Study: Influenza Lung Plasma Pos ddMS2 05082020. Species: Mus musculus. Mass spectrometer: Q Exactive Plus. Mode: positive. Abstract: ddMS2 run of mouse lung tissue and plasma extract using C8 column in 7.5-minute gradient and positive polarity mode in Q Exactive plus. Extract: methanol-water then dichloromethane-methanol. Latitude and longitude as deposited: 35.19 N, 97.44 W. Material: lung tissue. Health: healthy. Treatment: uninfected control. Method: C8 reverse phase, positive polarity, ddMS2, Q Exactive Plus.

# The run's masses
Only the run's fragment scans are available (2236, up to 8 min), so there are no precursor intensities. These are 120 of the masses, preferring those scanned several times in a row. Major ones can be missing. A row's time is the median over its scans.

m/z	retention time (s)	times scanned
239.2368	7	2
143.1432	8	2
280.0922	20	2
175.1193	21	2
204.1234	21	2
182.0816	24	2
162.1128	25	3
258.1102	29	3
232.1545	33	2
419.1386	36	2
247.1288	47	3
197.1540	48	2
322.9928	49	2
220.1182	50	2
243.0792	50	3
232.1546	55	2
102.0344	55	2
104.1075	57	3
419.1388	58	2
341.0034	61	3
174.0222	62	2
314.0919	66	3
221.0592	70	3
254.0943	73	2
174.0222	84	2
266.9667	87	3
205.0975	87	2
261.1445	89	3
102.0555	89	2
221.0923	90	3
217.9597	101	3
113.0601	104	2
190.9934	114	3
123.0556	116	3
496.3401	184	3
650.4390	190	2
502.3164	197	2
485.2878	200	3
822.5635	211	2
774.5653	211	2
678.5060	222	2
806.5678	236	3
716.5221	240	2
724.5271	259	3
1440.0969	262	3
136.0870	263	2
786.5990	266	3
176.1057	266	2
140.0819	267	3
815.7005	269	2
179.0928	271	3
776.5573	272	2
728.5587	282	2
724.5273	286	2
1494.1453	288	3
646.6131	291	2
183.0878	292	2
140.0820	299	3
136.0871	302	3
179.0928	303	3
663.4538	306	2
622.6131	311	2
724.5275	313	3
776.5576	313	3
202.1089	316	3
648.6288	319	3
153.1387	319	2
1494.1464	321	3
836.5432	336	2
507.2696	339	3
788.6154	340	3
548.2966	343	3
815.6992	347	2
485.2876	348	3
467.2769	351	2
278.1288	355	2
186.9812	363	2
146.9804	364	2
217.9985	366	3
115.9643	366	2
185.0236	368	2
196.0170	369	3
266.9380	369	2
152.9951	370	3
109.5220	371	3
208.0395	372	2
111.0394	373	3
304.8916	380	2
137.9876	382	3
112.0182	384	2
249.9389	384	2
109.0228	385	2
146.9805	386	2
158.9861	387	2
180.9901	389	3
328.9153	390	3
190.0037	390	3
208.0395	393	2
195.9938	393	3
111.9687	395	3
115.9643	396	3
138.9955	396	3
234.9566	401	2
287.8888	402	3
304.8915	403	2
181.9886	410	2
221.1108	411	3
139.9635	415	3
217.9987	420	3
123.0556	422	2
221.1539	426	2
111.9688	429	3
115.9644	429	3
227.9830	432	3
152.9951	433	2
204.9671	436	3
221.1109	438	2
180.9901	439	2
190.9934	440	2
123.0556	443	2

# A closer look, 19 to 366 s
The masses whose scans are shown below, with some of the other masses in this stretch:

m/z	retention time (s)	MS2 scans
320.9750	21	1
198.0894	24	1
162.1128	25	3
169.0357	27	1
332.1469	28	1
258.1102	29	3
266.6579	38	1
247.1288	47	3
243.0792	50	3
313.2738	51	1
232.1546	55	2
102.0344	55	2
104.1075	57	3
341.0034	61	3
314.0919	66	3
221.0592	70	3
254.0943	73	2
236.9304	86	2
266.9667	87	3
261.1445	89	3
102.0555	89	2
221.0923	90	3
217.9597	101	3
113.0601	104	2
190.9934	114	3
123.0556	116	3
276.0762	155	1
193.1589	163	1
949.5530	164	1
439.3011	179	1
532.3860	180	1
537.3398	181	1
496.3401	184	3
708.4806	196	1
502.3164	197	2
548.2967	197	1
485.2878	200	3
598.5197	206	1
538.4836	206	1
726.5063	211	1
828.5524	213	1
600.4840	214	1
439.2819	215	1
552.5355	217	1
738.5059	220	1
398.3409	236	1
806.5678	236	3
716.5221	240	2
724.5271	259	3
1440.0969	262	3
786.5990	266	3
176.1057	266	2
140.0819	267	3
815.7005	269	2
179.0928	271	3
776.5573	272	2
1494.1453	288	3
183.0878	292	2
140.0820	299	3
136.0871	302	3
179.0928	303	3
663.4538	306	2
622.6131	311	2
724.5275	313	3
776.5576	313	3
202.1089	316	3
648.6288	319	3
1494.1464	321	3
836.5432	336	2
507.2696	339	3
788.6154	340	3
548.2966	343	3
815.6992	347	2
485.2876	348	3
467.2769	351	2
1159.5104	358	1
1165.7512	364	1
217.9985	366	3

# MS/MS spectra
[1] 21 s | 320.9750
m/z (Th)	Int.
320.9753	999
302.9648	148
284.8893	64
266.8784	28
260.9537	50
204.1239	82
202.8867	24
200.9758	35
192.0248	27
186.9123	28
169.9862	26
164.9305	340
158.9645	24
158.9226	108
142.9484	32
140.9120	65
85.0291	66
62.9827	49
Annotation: Reads as inorganic or metal-containing ion.

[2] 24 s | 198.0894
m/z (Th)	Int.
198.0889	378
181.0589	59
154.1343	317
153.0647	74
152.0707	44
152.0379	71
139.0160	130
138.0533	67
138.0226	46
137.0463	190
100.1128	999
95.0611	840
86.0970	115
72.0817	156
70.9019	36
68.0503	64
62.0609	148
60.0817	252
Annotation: Best ion formula, uncertain: C6H17NO4P+. This scan alone may not settle the call.
Peak formulas, by exact mass: 198.0889 C6H17NO4P+ precursor; 139.0160 C3H8O4P+; 100.1128 C6H14N+; 86.0970 C5H12N+; 72.0817 C4H10N+; 68.0503 C4H6N+; 62.0609 C2H8NO+; 60.0817 C3H10N+
Possible structures for C6H16NO4P [M+H]+ (probability): 2-[hydroxy(methoxy)phosphoryl]oxyethyl-trimethylazanium, COP(=O)([O-])OCC[N+](C)(C)C 14%; something else 86%

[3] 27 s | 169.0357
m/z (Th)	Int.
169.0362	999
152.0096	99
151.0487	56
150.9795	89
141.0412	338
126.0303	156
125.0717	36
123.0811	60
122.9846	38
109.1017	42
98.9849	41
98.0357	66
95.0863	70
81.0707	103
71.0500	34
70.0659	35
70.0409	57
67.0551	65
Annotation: [M+H]+ of C5H4N4O3; best candidate, uncertain: Uric acid, O=c1[nH]c(=O)c2[nH]c(O)nc2[nH]1.
Peak formulas, by exact mass: 169.0362 C5H5N4O3+ precursor; 141.0412 C4H5N4O2+; 126.0303 C4H4N3O2+; 98.0357 C3H4N3O+
Possible structures for C5H4N4O3 [M+H]+ (probability): Uric acid, O=c1[nH]c(=O)c2[nH]c(O)nc2[nH]1 58%; 2,4-dihydro-1H-pyrazolo[4,3-d]pyrimidine-3,5,7-trione, O=c1[nH]c(=O)c2[nH][nH]c(=O)c2[nH]1 5%; something else 37%

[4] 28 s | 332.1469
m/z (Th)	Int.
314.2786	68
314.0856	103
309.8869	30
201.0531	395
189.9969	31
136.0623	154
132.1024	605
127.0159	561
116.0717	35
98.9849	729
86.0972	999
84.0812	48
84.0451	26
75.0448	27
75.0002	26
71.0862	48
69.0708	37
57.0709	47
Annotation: Low-mass fragments fit 86.0972 C5H12N+. Ranked ion formulas (unconfirmed): C11H27NO8P+ 0.17; C16H23NNaO5+ 0.14. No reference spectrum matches.

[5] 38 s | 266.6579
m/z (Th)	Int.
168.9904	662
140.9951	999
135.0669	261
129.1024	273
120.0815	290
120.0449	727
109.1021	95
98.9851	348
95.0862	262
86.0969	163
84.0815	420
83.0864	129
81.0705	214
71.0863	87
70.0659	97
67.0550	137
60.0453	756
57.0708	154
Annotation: Low-mass fragments fit 60.0453 C2H6NO+, 57.0708 C4H9+. Formula: undetermined. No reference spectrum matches.

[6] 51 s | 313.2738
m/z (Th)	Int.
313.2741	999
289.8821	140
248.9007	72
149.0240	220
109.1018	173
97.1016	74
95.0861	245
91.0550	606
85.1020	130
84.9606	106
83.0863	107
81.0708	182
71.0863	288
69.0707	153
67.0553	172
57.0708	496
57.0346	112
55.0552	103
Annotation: Low-mass fragments fit 109.1018 C8H13+, 97.1016 C7H13+, 95.0861 C7H11+, 91.0550 C7H7+, 85.1020 C6H13+, 83.0863 C6H11+, 81.0708 C6H9+, 71.0863 C5H11+, 69.0707 C5H9+, 67.0553 C5H7+, 57.0708 C4H9+, 55.0552 C4H7+. Formula: undetermined. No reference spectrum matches.

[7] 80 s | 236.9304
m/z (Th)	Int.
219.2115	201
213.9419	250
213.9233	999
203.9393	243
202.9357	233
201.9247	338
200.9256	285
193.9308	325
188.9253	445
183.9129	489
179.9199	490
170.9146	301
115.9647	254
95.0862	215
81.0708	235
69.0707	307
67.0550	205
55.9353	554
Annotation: Reads as inorganic or metal-containing ion.

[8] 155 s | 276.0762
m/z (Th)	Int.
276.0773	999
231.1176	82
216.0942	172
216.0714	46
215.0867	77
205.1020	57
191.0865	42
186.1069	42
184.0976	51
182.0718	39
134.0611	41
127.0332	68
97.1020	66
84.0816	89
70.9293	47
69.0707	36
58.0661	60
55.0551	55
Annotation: The ion is C13H16ClNNaO2+. Another ion of the same compound would help confirm this.

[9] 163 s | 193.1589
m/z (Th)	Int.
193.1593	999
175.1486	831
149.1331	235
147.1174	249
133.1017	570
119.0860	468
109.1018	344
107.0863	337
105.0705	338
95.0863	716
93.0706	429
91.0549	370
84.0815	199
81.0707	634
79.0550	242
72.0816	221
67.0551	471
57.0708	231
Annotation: Precursor loses H2O to 175.1486, C2H6O to 147.1174. Low-mass fragments fit 149.1331 C11H17+, 147.1174 C11H15+, 133.1017 C10H13+, 119.0860 C9H11+, 109.1018 C8H13+, 107.0863 C8H11+, 105.0705 C8H9+, 95.0863 C7H11+, 93.0706 C7H9+, 91.0549 C7H7+, 81.0707 C6H9+, 79.0550 C6H7+, 67.0551 C5H7+, 57.0708 C4H9+. Formula: undetermined. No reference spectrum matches.

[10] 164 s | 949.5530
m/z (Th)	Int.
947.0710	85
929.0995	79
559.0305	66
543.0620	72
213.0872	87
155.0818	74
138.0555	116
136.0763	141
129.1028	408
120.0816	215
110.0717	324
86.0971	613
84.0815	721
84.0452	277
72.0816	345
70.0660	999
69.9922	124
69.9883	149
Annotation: Low-mass fragments fit 138.0555 C7H8NO2+, 136.0763 C8H10NO+, 129.1028 C6H13N2O+, 120.0816 C8H10N+, 110.0717 C5H8N3+, 86.0971 C5H12N+, 84.0815 C5H10N+, 84.0452 C4H6NO+, 72.0816 C4H10N+, 70.0660 C4H8N+. Formula: undetermined. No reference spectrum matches.

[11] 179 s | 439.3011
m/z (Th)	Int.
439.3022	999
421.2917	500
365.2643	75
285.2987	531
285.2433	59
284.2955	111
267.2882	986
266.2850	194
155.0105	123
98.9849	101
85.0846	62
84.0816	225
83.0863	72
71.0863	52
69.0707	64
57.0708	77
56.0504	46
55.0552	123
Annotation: The ion is C21H45NO6P+. The selected precursor is its M+1 isotope peak.

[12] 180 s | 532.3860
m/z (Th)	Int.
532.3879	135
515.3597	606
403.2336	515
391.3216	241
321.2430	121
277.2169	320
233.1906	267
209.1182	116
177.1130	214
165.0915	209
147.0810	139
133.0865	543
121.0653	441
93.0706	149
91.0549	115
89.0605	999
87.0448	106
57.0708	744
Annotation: [M+NH4]+ of C28H50O8, probably CC(C)(C)CC(C)(C)c1ccc(OCCOCCOCCOCCOCCOCCOCCO)cc1. Class: Benzene and substituted derivatives.
Peak formulas, by exact mass: 532.3879 C28H54NO8+ precursor; 515.3597 C28H51O8+; 403.2336 C20H35O8+ from *c1ccc(OCCOCCOCCOCCOCCOCCOCCO)cc1; 391.3216 C25H43O3+; 277.2169 C18H29O2+ from *CCOCCOc1ccc(C(C)(C)CC(C)(C)C)cc1; 233.1906 C16H25O+ from *CCOc1ccc(C(C)(C)CC(C)(C)C)cc1; 209.1182 C12H17O3+; 165.0915 C10H13O2+; 147.0810 C10H11O+; 121.0653 C8H9O+; 93.0706 C7H9+; 91.0549 C7H7+; 87.0448 C4H7O2+; 57.0708 C4H9+ from *C(C)(C)C
Possible structures for C28H50O8 [M+NH4]+ (probability): CC(C)(C)CC(C)(C)c1ccc(OCCOCCOCCOCCOCCOCCOCCO)cc1 76%; something else 24%

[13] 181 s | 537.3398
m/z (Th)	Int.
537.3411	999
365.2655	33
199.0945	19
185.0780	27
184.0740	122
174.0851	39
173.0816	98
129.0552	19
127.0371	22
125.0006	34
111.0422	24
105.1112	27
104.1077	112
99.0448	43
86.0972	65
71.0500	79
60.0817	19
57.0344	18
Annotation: Elutes with scan 12, and the two masses fit one molecule, C28H50O8, as [M+NH4]+ there and [M+Na]+ here. Without that clue: Low-mass fragments fit 129.0552 C6H9O3+, 104.1077 C5H14NO+, 99.0448 C5H7O2+, 86.0972 C5H12N+, 71.0500 C4H7O+, 60.0817 C3H10N+, 57.0344 C3H5O+. Formula: undetermined. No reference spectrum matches.

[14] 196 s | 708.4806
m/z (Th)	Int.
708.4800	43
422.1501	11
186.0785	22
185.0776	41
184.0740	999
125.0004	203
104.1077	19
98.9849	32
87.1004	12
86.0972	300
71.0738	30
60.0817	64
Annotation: The ion is C36H71NO10P+.
Peak formulas, by exact mass: 708.4800 C36H71NO10P+ precursor; 184.0740 C5H15NO4P+; 125.0004 C2H6O4P+; 86.0972 C5H12N+; 60.0817 C3H10N+

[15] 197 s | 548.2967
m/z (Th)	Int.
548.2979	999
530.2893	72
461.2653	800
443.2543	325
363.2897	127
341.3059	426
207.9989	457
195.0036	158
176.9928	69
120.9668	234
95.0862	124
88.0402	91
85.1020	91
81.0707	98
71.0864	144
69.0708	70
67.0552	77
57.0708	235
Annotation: [M+Na]+ of LPS 18:0, C24H48NO9P.
Peak formulas, by exact mass: 548.2979 C24H48NNaO9P+ precursor; 530.2893 C24H46NNaO8P+; 461.2653 C21H43NaO7P+; 363.2897 C21H40NaO3+; 341.3059 C21H41O3+; 207.9989 C3H8NNaO6P+; 195.0036 C3H9NaO6P+; 176.9928 C3H7NaO5P+; 95.0862 C7H11+; 88.0402 C3H6NO2+; 85.1020 C6H13+; 81.0707 C6H9+; 71.0864 C5H11+; 69.0708 C5H9+; 67.0552 C5H7+; 57.0708 C4H9+

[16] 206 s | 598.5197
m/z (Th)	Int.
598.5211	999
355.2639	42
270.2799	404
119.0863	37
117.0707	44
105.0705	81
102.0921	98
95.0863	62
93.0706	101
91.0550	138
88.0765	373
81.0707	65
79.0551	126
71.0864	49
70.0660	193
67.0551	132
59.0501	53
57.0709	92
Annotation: Formula only (level 4): ion C39H68NO3+; adduct uncertain.
Peak formulas, by exact mass: 598.5211 C39H68NO3+ precursor; 355.2639 C24H35O2+; 270.2799 C17H36NO+; 119.0863 C9H11+; 117.0707 C9H9+; 105.0705 C8H9+; 102.0921 C5H12NO+; 95.0863 C7H11+; 93.0706 C7H9+; 91.0550 C7H7+; 88.0765 C4H10NO+; 81.0707 C6H9+; 79.0551 C6H7+; 71.0864 C5H11+; 70.0660 C4H8N+; 67.0551 C5H7+; 59.0501 C3H7O+; 57.0709 C4H9+

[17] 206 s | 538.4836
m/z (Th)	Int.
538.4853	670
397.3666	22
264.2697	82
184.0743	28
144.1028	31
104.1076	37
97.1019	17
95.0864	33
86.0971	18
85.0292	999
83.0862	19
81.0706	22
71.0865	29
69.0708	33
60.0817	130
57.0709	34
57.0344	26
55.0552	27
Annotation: Fragments are those of a acylcarnitine. Mass fits CAR 26:1, C33H63NO4, as [M+H]+.
Peak formulas, by exact mass: 538.4853 C33H64NO4+ precursor; 264.2697 C18H34N+; 85.0292 C4H5O2+; 60.0817 C3H10N+

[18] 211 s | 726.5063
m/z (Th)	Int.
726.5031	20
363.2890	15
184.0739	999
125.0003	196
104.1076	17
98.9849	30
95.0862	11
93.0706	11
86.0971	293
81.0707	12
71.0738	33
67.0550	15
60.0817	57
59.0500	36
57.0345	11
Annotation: Fragments are those of a phosphatidylcholine. Mass fits PC 32:4, C40H72NO8P, as [M+H]+.
Peak formulas, by exact mass: 726.5031 C40H73NO8P+ precursor; 184.0739 C5H15NO4P+; 125.0003 C2H6O4P+; 86.0971 C5H12N+; 60.0817 C3H10N+

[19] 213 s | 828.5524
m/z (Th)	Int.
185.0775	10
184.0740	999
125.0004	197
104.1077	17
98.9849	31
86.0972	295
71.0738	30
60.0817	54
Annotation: Lipid: PC 40:9 (C48H78NO8P, [M+H]+).
Peak formulas, by exact mass: 184.0740 C5H15NO4P+; 125.0004 C2H6O4P+; 86.0972 C5H12N+; 60.0817 C3H10N+

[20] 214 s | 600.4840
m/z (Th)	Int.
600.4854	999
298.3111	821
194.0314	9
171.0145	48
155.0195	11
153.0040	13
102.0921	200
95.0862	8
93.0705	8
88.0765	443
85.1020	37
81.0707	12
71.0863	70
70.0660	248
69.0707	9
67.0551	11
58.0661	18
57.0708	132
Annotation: Precursor ion composition C34H66NO7+; no structure assigned.
Peak formulas, by exact mass: 600.4854 C34H66NO7+ precursor; 298.3111 C19H40NO+; 102.0921 C5H12NO+; 88.0765 C4H10NO+; 85.1020 C6H13+; 71.0863 C5H11+; 70.0660 C4H8N+; 57.0708 C4H9+

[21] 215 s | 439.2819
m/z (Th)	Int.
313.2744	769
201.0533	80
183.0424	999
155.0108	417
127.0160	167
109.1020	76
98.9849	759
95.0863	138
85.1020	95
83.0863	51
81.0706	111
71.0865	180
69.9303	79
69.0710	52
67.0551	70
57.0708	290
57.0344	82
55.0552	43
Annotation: Likely formula C21H43O7P ([M+H]+, ion C21H44O7P+). Class: Glycerophospholipids.
Peak formulas, by exact mass: 313.2744 C19H37O3+; 201.0533 C5H14O6P+; 183.0424 C5H12O5P+; 155.0108 C3H8O5P+; 127.0160 C2H8O4P+; 109.1020 C8H13+; 98.9849 H4O4P+; 95.0863 C7H11+; 85.1020 C6H13+; 83.0863 C6H11+; 81.0706 C6H9+; 71.0865 C5H11+; 69.0710 C5H9+; 67.0551 C5H7+; 57.0708 C4H9+; 57.0344 C3H5O+; 55.0552 C4H7+
Possible structures for C21H43O7P [M+H]+ (probability): CCCCCCCCCCCCCCCC(=O)OCC(O)COP(=O)(O)OCC 44%; CCCCCCCCCCCCCCCC(=O)OCC(O)COP(=O)(OC)OC 16%; something else 40%

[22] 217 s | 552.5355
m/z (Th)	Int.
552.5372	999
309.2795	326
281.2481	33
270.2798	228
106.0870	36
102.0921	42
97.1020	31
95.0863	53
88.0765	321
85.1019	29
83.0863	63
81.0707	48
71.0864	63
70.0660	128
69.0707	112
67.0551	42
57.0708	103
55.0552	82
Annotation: Best ion formula, uncertain: C35H70NO3+.
Peak formulas, by exact mass: 552.5372 C35H70NO3+ precursor; 309.2795 C20H37O2+; 281.2481 C18H33O2+; 270.2798 C17H36NO+; 106.0870 C4H12NO2+; 102.0921 C5H12NO+; 97.1020 C7H13+; 95.0863 C7H11+; 88.0765 C4H10NO+; 85.1019 C6H13+; 83.0863 C6H11+; 81.0707 C6H9+; 71.0864 C5H11+; 70.0660 C4H8N+; 69.0707 C5H9+; 67.0551 C5H7+; 57.0708 C4H9+; 55.0552 C4H7+

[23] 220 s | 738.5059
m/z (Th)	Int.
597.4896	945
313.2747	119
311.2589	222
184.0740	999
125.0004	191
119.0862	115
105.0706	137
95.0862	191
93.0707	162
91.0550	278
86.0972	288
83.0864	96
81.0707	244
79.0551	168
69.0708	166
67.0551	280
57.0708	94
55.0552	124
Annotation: The ion is C39H74NNaO8P+. Class: Glycerophospholipids. Another ion of the same compound would help confirm this.
Peak formulas, by exact mass: 313.2747 C19H37O3+; 119.0862 C9H11+; 105.0706 C8H9+; 95.0862 C7H11+; 93.0707 C7H9+; 91.0550 C7H7+; 86.0972 C5H12N+; 83.0864 C6H11+; 81.0707 C6H9+; 79.0551 C6H7+; 69.0708 C5H9+; 67.0551 C5H7+; 57.0708 C4H9+; 55.0552 C4H7+

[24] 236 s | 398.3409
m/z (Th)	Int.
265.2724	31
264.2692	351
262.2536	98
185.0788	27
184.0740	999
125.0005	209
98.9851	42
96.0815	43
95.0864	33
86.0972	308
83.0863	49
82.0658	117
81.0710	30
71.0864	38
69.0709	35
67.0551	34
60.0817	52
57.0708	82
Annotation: Low-mass fragments fit 86.0972 C5H12N+, 82.0658 C5H8N+, 60.0817 C3H10N+, 57.0708 C4H9+. Formula: undetermined. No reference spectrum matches.

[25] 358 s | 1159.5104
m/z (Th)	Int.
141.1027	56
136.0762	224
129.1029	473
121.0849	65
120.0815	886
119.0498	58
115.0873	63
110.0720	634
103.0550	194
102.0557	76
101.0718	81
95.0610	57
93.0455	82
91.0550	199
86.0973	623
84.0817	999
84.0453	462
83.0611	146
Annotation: Low-mass fragments fit 129.1029 C6H13N2O+, 120.0815 C8H10N+, 115.0873 C5H11N2O+, 110.0720 C5H8N3+, 103.0550 C8H7+, 102.0557 C4H8NO2+, 101.0718 C4H9N2O+, 95.0610 C5H7N2+, 93.0455 C5H5N2+, 91.0550 C7H7+, 86.0973 C5H12N+, 84.0817 C5H10N+, 84.0453 C4H6NO+, 83.0611 C4H7N2+. Formula: undetermined. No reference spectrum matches.

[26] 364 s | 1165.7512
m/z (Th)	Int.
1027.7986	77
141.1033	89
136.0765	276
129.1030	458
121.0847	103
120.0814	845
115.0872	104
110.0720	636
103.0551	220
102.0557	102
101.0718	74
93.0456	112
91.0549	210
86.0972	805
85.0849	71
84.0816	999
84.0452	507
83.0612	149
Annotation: Low-mass fragments fit 141.1033 C7H13N2O+, 136.0765 C8H10NO+, 129.1030 C6H13N2O+, 120.0814 C8H10N+, 115.0872 C5H11N2O+, 110.0720 C5H8N3+, 103.0551 C8H7+, 102.0557 C4H8NO2+, 101.0718 C4H9N2O+, 93.0456 C5H5N2+, 91.0549 C7H7+, 86.0972 C5H12N+, 84.0816 C5H10N+, 84.0452 C4H6NO+, 83.0612 C4H7N2+. Formula: undetermined. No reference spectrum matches.

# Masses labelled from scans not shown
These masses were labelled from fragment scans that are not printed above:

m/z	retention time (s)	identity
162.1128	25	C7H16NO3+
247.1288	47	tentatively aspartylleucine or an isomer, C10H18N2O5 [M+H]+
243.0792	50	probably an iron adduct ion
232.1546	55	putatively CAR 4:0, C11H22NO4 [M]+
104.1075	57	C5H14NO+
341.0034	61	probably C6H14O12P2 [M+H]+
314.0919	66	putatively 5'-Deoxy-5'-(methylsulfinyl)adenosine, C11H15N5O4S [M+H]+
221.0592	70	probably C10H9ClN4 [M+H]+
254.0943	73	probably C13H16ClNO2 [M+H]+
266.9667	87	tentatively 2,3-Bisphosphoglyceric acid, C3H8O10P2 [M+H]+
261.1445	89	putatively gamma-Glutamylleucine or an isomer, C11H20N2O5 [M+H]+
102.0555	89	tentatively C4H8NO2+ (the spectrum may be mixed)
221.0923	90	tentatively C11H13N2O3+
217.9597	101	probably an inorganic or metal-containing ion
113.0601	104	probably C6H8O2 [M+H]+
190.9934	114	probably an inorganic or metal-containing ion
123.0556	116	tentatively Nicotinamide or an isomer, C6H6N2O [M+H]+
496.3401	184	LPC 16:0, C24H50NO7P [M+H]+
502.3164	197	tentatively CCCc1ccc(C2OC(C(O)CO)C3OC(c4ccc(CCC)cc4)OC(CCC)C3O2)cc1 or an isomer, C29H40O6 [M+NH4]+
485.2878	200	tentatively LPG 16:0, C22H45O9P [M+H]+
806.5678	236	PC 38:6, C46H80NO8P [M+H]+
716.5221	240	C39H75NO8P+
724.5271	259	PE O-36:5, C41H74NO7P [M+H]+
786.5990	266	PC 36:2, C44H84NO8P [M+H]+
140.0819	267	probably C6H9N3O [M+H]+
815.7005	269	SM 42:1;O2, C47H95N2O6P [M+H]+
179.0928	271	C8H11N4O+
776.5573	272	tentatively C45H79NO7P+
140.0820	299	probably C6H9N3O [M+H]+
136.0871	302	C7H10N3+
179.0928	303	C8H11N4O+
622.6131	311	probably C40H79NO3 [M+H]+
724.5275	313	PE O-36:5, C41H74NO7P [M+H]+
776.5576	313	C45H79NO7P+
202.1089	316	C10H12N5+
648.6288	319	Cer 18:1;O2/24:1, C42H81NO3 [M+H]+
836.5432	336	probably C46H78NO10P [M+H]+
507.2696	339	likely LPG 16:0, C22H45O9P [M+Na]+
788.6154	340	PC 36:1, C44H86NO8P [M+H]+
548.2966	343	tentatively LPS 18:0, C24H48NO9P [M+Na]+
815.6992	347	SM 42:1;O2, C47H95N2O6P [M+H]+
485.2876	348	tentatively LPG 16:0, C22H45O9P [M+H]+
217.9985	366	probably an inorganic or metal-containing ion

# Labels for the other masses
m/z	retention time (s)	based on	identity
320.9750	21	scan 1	probably an inorganic or metal-containing ion
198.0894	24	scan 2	tentatively C6H17NO4P+
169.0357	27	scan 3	tentatively Uric acid, C5H4N4O3 [M+H]+
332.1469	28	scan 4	unknown
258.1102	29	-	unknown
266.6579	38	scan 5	unknown
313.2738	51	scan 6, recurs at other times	unknown (perhaps background, or a peak's tail)
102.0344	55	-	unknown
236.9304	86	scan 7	probably an inorganic or metal-containing ion
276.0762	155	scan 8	probably C13H16ClNNaO2+
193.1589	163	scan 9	unknown
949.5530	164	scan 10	unknown
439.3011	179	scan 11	perhaps an isotope peak of C21H45NO6P+
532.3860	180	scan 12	likely CC(C)(C)CC(C)(C)c1ccc(OCCOCCOCCOCCOCCOCCOCCO)cc1, C28H50O8 [M+NH4]+, usually a lab contaminant
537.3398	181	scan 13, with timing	probably [M+Na]+ of the molecule that gives 532.3860 (C28H50O8), usually a lab contaminant
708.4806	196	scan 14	C36H71NO10P+
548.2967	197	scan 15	LPS 18:0, C24H48NO9P [M+Na]+
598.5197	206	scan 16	C39H68NO3+
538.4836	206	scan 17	CAR 26:1, C33H63NO4 [M+H]+
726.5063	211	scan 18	PC 32:4, C40H72NO8P [M+H]+
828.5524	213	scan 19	PC 40:9, C48H78NO8P [M+H]+
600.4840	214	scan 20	C34H66NO7+
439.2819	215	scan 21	probably C21H43O7P [M+H]+
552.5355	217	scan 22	tentatively C35H70NO3+
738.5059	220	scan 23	probably C39H74NNaO8P+
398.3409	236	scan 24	unknown
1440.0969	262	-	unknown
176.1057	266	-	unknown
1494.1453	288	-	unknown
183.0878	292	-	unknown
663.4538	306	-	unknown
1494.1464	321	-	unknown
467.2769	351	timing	probably [M+H-H2O]+ of the molecule that gives 485.2876 (tentatively LPG 16:0)
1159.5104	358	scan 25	unknown
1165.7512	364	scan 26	unknown

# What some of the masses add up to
- At 180 s, 2 masses probably come from one molecule, likely CC(C)(C)CC(C)(C)c1ccc(OCCOCCOCCOCCOCCOCCOCCO)cc1 (C28H50O8), usually a lab contaminant: 532.3860 [M+NH4]+ and 537.3398 [M+Na]+.
- At 348 s, 2 masses probably come from one molecule, tentatively LPG 16:0 (C22H45O9P): 485.2876 [M+H]+ and 467.2769 [M+H-H2O]+.